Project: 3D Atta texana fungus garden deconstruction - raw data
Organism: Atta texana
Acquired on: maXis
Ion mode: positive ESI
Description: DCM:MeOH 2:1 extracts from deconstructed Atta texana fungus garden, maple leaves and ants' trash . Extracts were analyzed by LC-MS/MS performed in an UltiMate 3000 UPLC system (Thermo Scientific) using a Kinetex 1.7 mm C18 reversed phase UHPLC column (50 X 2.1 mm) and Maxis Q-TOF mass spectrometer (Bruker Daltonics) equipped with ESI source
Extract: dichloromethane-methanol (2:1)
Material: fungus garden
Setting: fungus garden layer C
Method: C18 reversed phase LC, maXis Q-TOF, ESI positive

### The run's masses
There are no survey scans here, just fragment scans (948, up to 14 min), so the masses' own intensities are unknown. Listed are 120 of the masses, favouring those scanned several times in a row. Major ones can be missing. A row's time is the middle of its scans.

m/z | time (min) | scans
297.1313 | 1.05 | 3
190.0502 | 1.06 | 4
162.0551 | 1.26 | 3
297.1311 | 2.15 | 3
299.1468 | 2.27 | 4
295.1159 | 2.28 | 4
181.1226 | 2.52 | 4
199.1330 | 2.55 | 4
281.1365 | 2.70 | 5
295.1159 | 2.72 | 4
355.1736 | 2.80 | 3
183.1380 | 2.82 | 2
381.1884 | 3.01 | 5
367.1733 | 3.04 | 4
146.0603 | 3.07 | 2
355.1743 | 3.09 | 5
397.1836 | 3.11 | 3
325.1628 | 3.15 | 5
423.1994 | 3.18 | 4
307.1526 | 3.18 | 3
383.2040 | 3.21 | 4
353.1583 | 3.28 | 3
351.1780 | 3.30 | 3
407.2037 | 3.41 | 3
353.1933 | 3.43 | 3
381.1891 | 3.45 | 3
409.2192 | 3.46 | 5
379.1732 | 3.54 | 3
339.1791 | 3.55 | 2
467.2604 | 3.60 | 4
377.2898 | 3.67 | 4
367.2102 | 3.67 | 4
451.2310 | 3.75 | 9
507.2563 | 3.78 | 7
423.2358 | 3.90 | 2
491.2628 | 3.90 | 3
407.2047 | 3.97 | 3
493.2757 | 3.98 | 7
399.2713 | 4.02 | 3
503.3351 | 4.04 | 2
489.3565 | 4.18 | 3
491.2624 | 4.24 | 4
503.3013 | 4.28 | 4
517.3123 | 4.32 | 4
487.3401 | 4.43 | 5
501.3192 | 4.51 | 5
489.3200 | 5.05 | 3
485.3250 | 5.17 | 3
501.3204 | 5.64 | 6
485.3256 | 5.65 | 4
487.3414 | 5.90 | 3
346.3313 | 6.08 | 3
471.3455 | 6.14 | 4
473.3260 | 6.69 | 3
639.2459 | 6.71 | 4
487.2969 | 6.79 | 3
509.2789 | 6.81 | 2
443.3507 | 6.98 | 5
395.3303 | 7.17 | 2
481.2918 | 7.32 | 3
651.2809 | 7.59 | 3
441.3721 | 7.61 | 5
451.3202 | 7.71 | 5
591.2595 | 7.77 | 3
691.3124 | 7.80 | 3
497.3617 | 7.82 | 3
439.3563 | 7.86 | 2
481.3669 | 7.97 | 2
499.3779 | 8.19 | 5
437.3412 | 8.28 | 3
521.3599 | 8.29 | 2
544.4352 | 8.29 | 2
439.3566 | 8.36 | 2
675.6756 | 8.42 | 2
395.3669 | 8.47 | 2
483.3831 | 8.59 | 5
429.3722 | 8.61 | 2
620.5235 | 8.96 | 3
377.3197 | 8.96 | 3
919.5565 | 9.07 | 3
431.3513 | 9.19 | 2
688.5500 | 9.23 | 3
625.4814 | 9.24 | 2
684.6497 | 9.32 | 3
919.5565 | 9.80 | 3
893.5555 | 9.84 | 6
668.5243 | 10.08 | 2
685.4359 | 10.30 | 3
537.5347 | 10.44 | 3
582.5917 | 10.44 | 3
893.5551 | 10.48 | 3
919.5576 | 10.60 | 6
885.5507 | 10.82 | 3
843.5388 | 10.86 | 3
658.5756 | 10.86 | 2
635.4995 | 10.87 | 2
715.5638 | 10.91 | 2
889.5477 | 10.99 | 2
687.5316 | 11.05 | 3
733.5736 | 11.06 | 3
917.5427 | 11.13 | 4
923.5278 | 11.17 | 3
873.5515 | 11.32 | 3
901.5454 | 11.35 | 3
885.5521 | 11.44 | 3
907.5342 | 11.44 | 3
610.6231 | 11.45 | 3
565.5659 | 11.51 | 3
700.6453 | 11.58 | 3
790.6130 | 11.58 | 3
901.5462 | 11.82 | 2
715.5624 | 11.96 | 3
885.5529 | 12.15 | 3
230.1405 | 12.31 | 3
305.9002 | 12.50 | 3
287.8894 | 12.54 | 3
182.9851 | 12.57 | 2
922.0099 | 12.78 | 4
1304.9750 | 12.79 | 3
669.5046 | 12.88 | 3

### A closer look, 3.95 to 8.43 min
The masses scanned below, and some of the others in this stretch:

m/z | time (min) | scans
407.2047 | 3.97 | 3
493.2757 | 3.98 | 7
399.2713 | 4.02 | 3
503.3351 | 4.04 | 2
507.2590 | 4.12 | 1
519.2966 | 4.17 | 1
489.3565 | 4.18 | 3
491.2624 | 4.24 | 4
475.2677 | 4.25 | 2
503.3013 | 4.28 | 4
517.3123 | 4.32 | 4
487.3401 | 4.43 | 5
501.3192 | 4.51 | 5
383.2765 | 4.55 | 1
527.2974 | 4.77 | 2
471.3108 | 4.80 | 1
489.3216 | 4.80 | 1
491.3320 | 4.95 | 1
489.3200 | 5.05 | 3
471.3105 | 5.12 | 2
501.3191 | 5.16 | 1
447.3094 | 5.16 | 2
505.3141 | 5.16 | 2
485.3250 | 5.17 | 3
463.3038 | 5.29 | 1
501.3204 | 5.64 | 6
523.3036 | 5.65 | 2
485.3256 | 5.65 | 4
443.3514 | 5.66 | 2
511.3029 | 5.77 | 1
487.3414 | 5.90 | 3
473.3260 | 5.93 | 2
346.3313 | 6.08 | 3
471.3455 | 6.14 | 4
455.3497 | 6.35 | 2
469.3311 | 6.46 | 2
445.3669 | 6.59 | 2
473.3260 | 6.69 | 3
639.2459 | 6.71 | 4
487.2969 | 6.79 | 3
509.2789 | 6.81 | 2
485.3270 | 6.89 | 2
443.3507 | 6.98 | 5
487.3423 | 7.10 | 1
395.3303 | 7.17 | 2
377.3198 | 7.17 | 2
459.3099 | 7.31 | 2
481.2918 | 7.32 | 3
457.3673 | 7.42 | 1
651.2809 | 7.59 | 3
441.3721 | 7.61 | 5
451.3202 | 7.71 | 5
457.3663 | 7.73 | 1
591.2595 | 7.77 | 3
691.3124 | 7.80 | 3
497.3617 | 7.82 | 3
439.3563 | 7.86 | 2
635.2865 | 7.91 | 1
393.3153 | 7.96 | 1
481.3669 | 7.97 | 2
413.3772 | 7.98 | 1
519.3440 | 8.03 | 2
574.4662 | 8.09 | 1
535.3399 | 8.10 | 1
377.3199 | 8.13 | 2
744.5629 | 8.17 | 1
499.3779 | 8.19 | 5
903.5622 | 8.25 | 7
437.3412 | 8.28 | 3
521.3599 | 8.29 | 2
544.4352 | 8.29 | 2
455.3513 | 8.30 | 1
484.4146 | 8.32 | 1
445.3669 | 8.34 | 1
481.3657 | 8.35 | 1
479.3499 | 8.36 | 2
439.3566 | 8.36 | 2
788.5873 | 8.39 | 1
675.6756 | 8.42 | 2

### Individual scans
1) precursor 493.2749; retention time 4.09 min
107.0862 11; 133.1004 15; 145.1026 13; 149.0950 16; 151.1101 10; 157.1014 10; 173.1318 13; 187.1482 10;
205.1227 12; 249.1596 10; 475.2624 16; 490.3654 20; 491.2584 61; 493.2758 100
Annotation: Ion formula probably C25H42NaO8+. A better scan would help confirm this.

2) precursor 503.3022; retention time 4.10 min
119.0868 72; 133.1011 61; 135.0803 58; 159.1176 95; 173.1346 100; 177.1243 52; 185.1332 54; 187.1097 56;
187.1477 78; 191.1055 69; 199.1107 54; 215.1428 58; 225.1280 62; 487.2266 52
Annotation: Ion formula probably C29H43O7+. A better scan would help confirm this.

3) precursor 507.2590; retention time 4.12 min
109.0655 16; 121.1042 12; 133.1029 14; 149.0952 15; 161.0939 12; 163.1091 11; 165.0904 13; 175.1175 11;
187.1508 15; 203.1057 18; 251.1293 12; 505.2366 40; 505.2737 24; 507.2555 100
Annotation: Ion formula probably C27H39O9+.

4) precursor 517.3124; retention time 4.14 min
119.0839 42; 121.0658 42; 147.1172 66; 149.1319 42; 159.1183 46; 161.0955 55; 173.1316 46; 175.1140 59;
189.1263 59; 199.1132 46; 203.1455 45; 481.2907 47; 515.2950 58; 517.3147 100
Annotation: Ion formula probably C28H46NaO7+.

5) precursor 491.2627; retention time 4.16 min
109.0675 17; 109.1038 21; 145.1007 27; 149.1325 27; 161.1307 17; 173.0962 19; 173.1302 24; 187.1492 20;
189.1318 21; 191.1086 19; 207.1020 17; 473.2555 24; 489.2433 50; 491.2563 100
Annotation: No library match. No formula scored well. Small ions: 149.1325 C11H17+, 145.1007 C11H13+.

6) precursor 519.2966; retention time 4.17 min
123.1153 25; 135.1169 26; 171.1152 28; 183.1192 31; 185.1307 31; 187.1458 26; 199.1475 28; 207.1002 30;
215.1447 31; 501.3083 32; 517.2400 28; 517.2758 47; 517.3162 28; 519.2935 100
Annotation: Ion formula probably C29H43O8+. A better scan would help confirm this.

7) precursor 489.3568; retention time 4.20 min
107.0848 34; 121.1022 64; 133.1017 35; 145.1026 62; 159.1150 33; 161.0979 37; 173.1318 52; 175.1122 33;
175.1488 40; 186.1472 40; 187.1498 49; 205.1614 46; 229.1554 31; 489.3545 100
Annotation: Composition C30H49O5+; not identified further.

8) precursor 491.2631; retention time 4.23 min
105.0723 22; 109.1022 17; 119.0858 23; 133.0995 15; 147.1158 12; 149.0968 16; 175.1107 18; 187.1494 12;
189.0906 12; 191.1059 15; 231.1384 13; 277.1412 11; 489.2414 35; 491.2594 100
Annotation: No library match. No formula scored well. Small ions: 119.0858 C9H11+.

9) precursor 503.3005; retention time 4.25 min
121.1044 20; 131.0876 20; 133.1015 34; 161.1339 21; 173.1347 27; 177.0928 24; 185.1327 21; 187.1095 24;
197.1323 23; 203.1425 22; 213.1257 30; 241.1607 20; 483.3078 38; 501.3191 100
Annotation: Ion formula probably C29H43O7+.

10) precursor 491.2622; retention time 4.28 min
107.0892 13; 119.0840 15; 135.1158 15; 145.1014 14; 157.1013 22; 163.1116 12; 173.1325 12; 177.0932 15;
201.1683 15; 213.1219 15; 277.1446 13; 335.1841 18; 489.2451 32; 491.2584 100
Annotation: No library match. No formula scored well. Small ions: 173.1325 C13H17+, 163.1116 C11H15O+, 157.1013 C12H13+, 145.1014 C11H13+.

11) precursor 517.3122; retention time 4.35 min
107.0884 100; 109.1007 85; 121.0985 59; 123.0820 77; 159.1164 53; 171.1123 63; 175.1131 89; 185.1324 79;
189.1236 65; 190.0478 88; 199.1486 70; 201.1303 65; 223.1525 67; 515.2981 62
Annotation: Ion formula probably C28H46NaO7+.

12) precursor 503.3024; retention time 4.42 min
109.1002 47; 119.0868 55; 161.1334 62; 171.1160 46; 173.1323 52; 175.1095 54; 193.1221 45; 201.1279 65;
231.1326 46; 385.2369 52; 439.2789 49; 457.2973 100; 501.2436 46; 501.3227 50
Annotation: Ion formula probably C29H43O7+. A better scan would help confirm this.

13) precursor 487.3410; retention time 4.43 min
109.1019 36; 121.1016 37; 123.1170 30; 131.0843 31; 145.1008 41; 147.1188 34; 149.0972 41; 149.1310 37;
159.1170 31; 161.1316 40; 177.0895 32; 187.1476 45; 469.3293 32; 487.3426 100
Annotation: Composition C30H47O5+; not identified further.

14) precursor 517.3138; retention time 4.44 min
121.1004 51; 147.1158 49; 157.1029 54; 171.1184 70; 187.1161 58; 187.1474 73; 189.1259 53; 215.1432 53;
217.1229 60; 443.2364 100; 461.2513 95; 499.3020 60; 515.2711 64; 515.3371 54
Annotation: Ion formula probably C28H46NaO7+. A better scan would help confirm this. (p = 0.82).
Annotated peaks:
- 121.1004 C9H13+
- 147.1158 C11H15+
- 187.1474 C14H19+
- 215.1432 C15H19O+
- 217.1229 C14H17O2+
- 461.2513 C24H38NaO7+ loss of C4H8
- 499.3020 C28H44NaO6+ loss of H2O
Candidates for C28H46O7 [M+Na]+, with the chance of each:
- Makisteron-A, CC(CC(O)C(C)(O)C1CCC2(O)C3=CC(=O)C4CC(O)C(O)CC4(C)C3CCC12C)C(C)(C)O: 11%
- Polyporoid c, CC(C)C(C)CC(O)C(C)(O)C1C(O)CC2(O)C3=CC(=O)C4CC(O)C(O)CC4(C)C3CCC12C: 6%
- something else: 83%

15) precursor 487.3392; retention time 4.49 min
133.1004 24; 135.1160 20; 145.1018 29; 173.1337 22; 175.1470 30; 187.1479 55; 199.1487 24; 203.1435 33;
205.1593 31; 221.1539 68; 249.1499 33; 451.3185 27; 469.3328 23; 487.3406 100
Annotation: Composition C30H47O5+; not identified further. A better scan would help confirm this. (p = 0.98).
Annotated peaks:
- 133.1004 C10H13+
- 135.1160 C10H15+
- 145.1018 C11H13+
- 175.1470 C13H19+
- 187.1479 C14H19+
- 199.1487 C15H19+
- 203.1435 C14H19O+
- 205.1593 C14H21O+
- 221.1539 C14H21O2+
- 451.3185 C30H43O3+ loss of 2 H2O
- 469.3328 C30H45O4+ loss of H2O
- 487.3406 C30H47O5+ precursor

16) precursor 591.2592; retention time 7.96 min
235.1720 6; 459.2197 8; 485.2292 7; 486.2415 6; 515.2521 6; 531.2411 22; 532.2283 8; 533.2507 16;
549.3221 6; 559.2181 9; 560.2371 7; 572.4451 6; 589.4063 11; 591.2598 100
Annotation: Ion formula probably C35H35N4O5+. A better scan would help confirm this.

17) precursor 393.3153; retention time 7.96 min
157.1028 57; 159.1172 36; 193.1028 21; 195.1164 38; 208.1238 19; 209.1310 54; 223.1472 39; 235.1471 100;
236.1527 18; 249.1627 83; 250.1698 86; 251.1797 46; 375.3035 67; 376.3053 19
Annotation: Ion formula probably C28H41O+. (p = 0.86).
Annotated peaks:
- 159.1172 C12H15+
- 195.1164 C15H15+ loss of C13H26O
- 208.1238 C16H16+•
- 223.1472 C17H19+ loss of C11H22O
- 235.1471 C18H19+ loss of C10H22O
- 249.1627 C19H21+ loss of C9H20O
- 251.1797 C19H23+ loss of C9H18O
- 375.3035 C28H39+ loss of H2O

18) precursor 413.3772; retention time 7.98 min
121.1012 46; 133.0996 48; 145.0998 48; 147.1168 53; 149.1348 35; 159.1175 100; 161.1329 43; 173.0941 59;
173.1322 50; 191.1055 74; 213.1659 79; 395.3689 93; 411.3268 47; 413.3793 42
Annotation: Composition C29H49O+; not identified further.

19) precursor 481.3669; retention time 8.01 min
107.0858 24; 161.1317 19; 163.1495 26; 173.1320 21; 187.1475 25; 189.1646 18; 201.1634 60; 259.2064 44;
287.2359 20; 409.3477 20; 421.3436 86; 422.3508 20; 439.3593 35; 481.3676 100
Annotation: Composition C32H49O3+; not identified further. A better scan would help confirm this.

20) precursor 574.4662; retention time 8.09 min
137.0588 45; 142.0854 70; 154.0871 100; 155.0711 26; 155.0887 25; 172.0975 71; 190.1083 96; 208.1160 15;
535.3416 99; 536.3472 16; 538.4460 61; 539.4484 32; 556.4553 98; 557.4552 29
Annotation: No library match. No formula scored well. Losses from the precursor: H2O to 556.4553, 2 H2O to 538.4460. Small ions: 172.0975 C8H14NO3+.

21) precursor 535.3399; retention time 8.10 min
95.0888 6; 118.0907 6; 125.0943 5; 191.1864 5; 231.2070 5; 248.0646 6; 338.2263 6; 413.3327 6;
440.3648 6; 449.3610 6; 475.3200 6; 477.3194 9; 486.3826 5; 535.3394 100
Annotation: Ion formula probably C32H48NaO5+. A better scan would help confirm this.

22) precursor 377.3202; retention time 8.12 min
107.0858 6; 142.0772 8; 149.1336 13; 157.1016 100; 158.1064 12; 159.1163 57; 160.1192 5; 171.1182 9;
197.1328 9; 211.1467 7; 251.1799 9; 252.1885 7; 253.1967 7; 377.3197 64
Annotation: Ion formula probably C28H41+. (p = 0.75).
Annotated peaks:
- 107.0858 C8H11+
- 157.1016 C12H13+
- 159.1163 C12H15+
- 197.1328 C15H17+ loss of C13H24
- 251.1799 C19H23+ loss of C9H18
- 377.3197 C28H41+ precursor

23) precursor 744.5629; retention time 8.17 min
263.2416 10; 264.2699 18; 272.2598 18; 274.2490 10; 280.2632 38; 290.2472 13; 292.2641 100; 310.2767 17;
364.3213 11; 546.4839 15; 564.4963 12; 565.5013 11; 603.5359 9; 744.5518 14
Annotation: Ion formula probably C41H78NO10+. (p = 0.81).
Annotated peaks:
- 280.2632 C18H34NO+
- 290.2472 C19H32NO+
- 292.2641 C19H34NO+
- 364.3213 C23H42NO2+
- 564.4963 C35H66NO4+ loss of C6H12O6
- 603.5359 C39H71O4+ loss of C2H7NO6

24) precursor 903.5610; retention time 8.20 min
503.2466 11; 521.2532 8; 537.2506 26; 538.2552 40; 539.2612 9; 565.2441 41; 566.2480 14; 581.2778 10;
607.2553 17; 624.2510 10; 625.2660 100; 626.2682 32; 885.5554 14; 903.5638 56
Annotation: Ion C55H75N4O7+, likely [M+H]+ of C55H74N4O7; structure open. A better scan would help confirm this. (p = 0.74).
Annotated peaks:
- 503.2466 C34H33NO3+•
- 537.2506 C32H33N4O4+
- 538.2552 C29H36N3O7+
- 565.2441 C33H33N4O5+
- 581.2778 C34H37N4O5+
- 607.2553 C35H35N4O6+
- 625.2660 C35H37N4O7+
- 885.5554 C55H73N4O6+ loss of H2O
- 903.5638 C55H75N4O7+ precursor

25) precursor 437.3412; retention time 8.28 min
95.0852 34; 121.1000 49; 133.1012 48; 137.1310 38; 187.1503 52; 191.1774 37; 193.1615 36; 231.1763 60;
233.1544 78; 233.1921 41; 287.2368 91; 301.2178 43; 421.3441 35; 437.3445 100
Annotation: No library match. No formula scored well. Small ions: 133.1012 C10H13+, 95.0852 C7H11+.

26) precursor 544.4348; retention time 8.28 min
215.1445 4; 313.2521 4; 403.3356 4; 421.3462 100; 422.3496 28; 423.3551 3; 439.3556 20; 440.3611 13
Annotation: Ion C34H58NO4+, likely [M+NH4]+ of C34H54O4; structure open. Much of the strong signal is not assigned to this ion.

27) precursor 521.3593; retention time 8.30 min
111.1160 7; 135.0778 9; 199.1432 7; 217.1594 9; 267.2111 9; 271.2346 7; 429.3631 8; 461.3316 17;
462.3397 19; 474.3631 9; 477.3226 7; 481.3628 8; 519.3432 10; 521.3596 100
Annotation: Ion formula probably C32H50NaO4+.

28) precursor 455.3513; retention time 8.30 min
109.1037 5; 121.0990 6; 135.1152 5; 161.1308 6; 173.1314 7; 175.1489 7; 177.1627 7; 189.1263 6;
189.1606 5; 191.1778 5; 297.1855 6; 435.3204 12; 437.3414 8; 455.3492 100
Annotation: Composition C30H47O3+; not identified further.

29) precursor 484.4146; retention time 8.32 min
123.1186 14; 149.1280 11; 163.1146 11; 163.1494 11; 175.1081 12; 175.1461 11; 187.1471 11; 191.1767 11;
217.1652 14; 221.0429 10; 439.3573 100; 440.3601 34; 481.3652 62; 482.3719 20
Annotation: Ion formula probably C32H54NO2+. Much of the strong signal is not assigned to this ion.

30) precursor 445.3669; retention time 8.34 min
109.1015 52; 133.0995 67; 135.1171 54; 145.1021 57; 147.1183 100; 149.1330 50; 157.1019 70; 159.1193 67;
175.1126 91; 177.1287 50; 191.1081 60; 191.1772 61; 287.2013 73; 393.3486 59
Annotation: Ion formula probably C29H49O3+. A better scan would help confirm this.

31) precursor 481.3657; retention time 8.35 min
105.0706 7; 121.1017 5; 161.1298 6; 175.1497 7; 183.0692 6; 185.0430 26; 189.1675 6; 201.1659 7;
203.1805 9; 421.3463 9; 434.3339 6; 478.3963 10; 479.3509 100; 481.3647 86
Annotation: Composition C30H50NaO3+; not identified further. This ion alone may not settle the call.

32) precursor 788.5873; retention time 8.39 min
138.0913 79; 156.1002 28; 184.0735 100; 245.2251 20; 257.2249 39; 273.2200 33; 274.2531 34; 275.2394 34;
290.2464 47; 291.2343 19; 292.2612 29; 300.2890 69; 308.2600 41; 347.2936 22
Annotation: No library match. No formula scored well. Small ions: 138.0913 C8H12NO+.

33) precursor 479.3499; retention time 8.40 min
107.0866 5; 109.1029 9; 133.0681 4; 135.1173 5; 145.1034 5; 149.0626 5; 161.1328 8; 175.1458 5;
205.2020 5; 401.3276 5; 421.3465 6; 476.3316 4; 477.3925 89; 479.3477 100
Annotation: Ion formula probably C30H48NaO3+. A better scan would help confirm this.

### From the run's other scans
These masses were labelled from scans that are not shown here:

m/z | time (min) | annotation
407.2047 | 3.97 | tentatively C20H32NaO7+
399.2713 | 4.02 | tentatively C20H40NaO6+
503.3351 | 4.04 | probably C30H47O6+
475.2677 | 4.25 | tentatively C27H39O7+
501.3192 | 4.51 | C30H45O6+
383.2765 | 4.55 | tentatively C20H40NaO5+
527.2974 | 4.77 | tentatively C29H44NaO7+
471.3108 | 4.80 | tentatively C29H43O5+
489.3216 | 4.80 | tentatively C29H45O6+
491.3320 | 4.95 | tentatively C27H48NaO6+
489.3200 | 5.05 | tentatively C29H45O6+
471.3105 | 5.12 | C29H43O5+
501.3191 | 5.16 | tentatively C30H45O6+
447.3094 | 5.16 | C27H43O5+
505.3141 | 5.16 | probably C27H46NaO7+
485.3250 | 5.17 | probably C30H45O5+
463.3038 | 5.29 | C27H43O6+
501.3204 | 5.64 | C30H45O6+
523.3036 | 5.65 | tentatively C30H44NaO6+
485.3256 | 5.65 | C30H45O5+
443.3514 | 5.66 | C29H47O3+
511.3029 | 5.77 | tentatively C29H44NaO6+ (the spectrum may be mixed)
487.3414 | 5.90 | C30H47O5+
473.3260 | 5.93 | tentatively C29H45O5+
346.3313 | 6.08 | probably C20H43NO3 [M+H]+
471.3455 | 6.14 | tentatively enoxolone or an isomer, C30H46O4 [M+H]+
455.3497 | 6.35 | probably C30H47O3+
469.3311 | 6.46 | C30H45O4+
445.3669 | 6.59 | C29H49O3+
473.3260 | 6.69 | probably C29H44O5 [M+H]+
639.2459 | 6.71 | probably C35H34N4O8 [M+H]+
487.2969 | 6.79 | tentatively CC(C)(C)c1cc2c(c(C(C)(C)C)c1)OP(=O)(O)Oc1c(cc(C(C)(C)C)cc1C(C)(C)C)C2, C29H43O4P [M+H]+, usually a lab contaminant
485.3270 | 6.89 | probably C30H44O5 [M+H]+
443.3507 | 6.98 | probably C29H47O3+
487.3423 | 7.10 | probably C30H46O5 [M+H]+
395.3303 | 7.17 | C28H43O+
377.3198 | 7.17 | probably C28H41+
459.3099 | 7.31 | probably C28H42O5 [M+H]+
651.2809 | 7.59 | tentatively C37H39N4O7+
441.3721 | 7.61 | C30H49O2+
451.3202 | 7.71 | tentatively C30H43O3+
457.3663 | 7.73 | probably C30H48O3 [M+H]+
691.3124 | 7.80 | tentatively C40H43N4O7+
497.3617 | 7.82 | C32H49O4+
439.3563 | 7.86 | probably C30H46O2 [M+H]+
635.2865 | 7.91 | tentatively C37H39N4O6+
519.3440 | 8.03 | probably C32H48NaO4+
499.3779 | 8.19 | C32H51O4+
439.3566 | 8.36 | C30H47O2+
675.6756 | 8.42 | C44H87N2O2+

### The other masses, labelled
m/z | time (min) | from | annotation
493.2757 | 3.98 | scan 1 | tentatively C25H42NaO8+
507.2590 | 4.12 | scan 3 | tentatively C27H39O9+
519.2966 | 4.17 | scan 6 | tentatively C29H43O8+
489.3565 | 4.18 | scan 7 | probably C30H49O5+
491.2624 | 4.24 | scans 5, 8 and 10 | unassigned
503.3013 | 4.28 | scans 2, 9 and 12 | tentatively C29H43O7+
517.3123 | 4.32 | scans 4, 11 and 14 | tentatively C28H46NaO7+
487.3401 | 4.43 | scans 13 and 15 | probably C30H47O5+
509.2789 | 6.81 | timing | probably [M+Na]+ of the molecule that gives 487.2969 (C29H43O4P), usually a lab contaminant
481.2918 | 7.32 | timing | probably [M+Na]+ of the molecule that gives 459.3099 (C28H42O5)
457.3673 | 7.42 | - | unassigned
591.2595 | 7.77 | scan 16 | tentatively C35H35N4O5+
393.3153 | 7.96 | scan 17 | tentatively C28H41O+
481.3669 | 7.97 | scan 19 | probably C32H49O3+
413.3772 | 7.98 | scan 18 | probably C29H49O+
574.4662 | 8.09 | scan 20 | unassigned
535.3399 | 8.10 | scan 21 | tentatively C32H48NaO5+
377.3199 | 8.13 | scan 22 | tentatively C28H41+
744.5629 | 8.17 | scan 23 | tentatively C41H78NO10+
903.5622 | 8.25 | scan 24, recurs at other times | probably C55H74N4O7 [M+H]+ (perhaps background, or a peak's tail)
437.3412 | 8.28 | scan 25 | unassigned
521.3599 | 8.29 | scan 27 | tentatively C32H50NaO4+
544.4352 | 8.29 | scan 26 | probably C34H54O4 [M+NH4]+ (the spectrum may be mixed)
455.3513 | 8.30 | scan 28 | probably C30H47O3+
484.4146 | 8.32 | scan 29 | tentatively C32H54NO2+ (the spectrum may be mixed)
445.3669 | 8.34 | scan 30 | tentatively C29H49O3+
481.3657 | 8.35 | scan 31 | probably C30H50NaO3+
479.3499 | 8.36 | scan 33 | tentatively C30H48NaO3+
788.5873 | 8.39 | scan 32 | unassigned

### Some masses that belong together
- At 6.79 min, 2 masses probably come from one molecule, tentatively CC(C)(C)c1cc2c(c(C(C)(C)C)c1)OP(=O)(O)Oc1c(cc(C(C)(C)C)cc1C(C)(C)C)C2 (C29H43O4P), usually a lab contaminant: 487.2969 [M+H]+ and 509.2789 [M+Na]+.
- At 7.31 min, 2 masses probably come from one molecule, C28H42O5: 459.3099 [M+H]+ and 481.2918 [M+Na]+.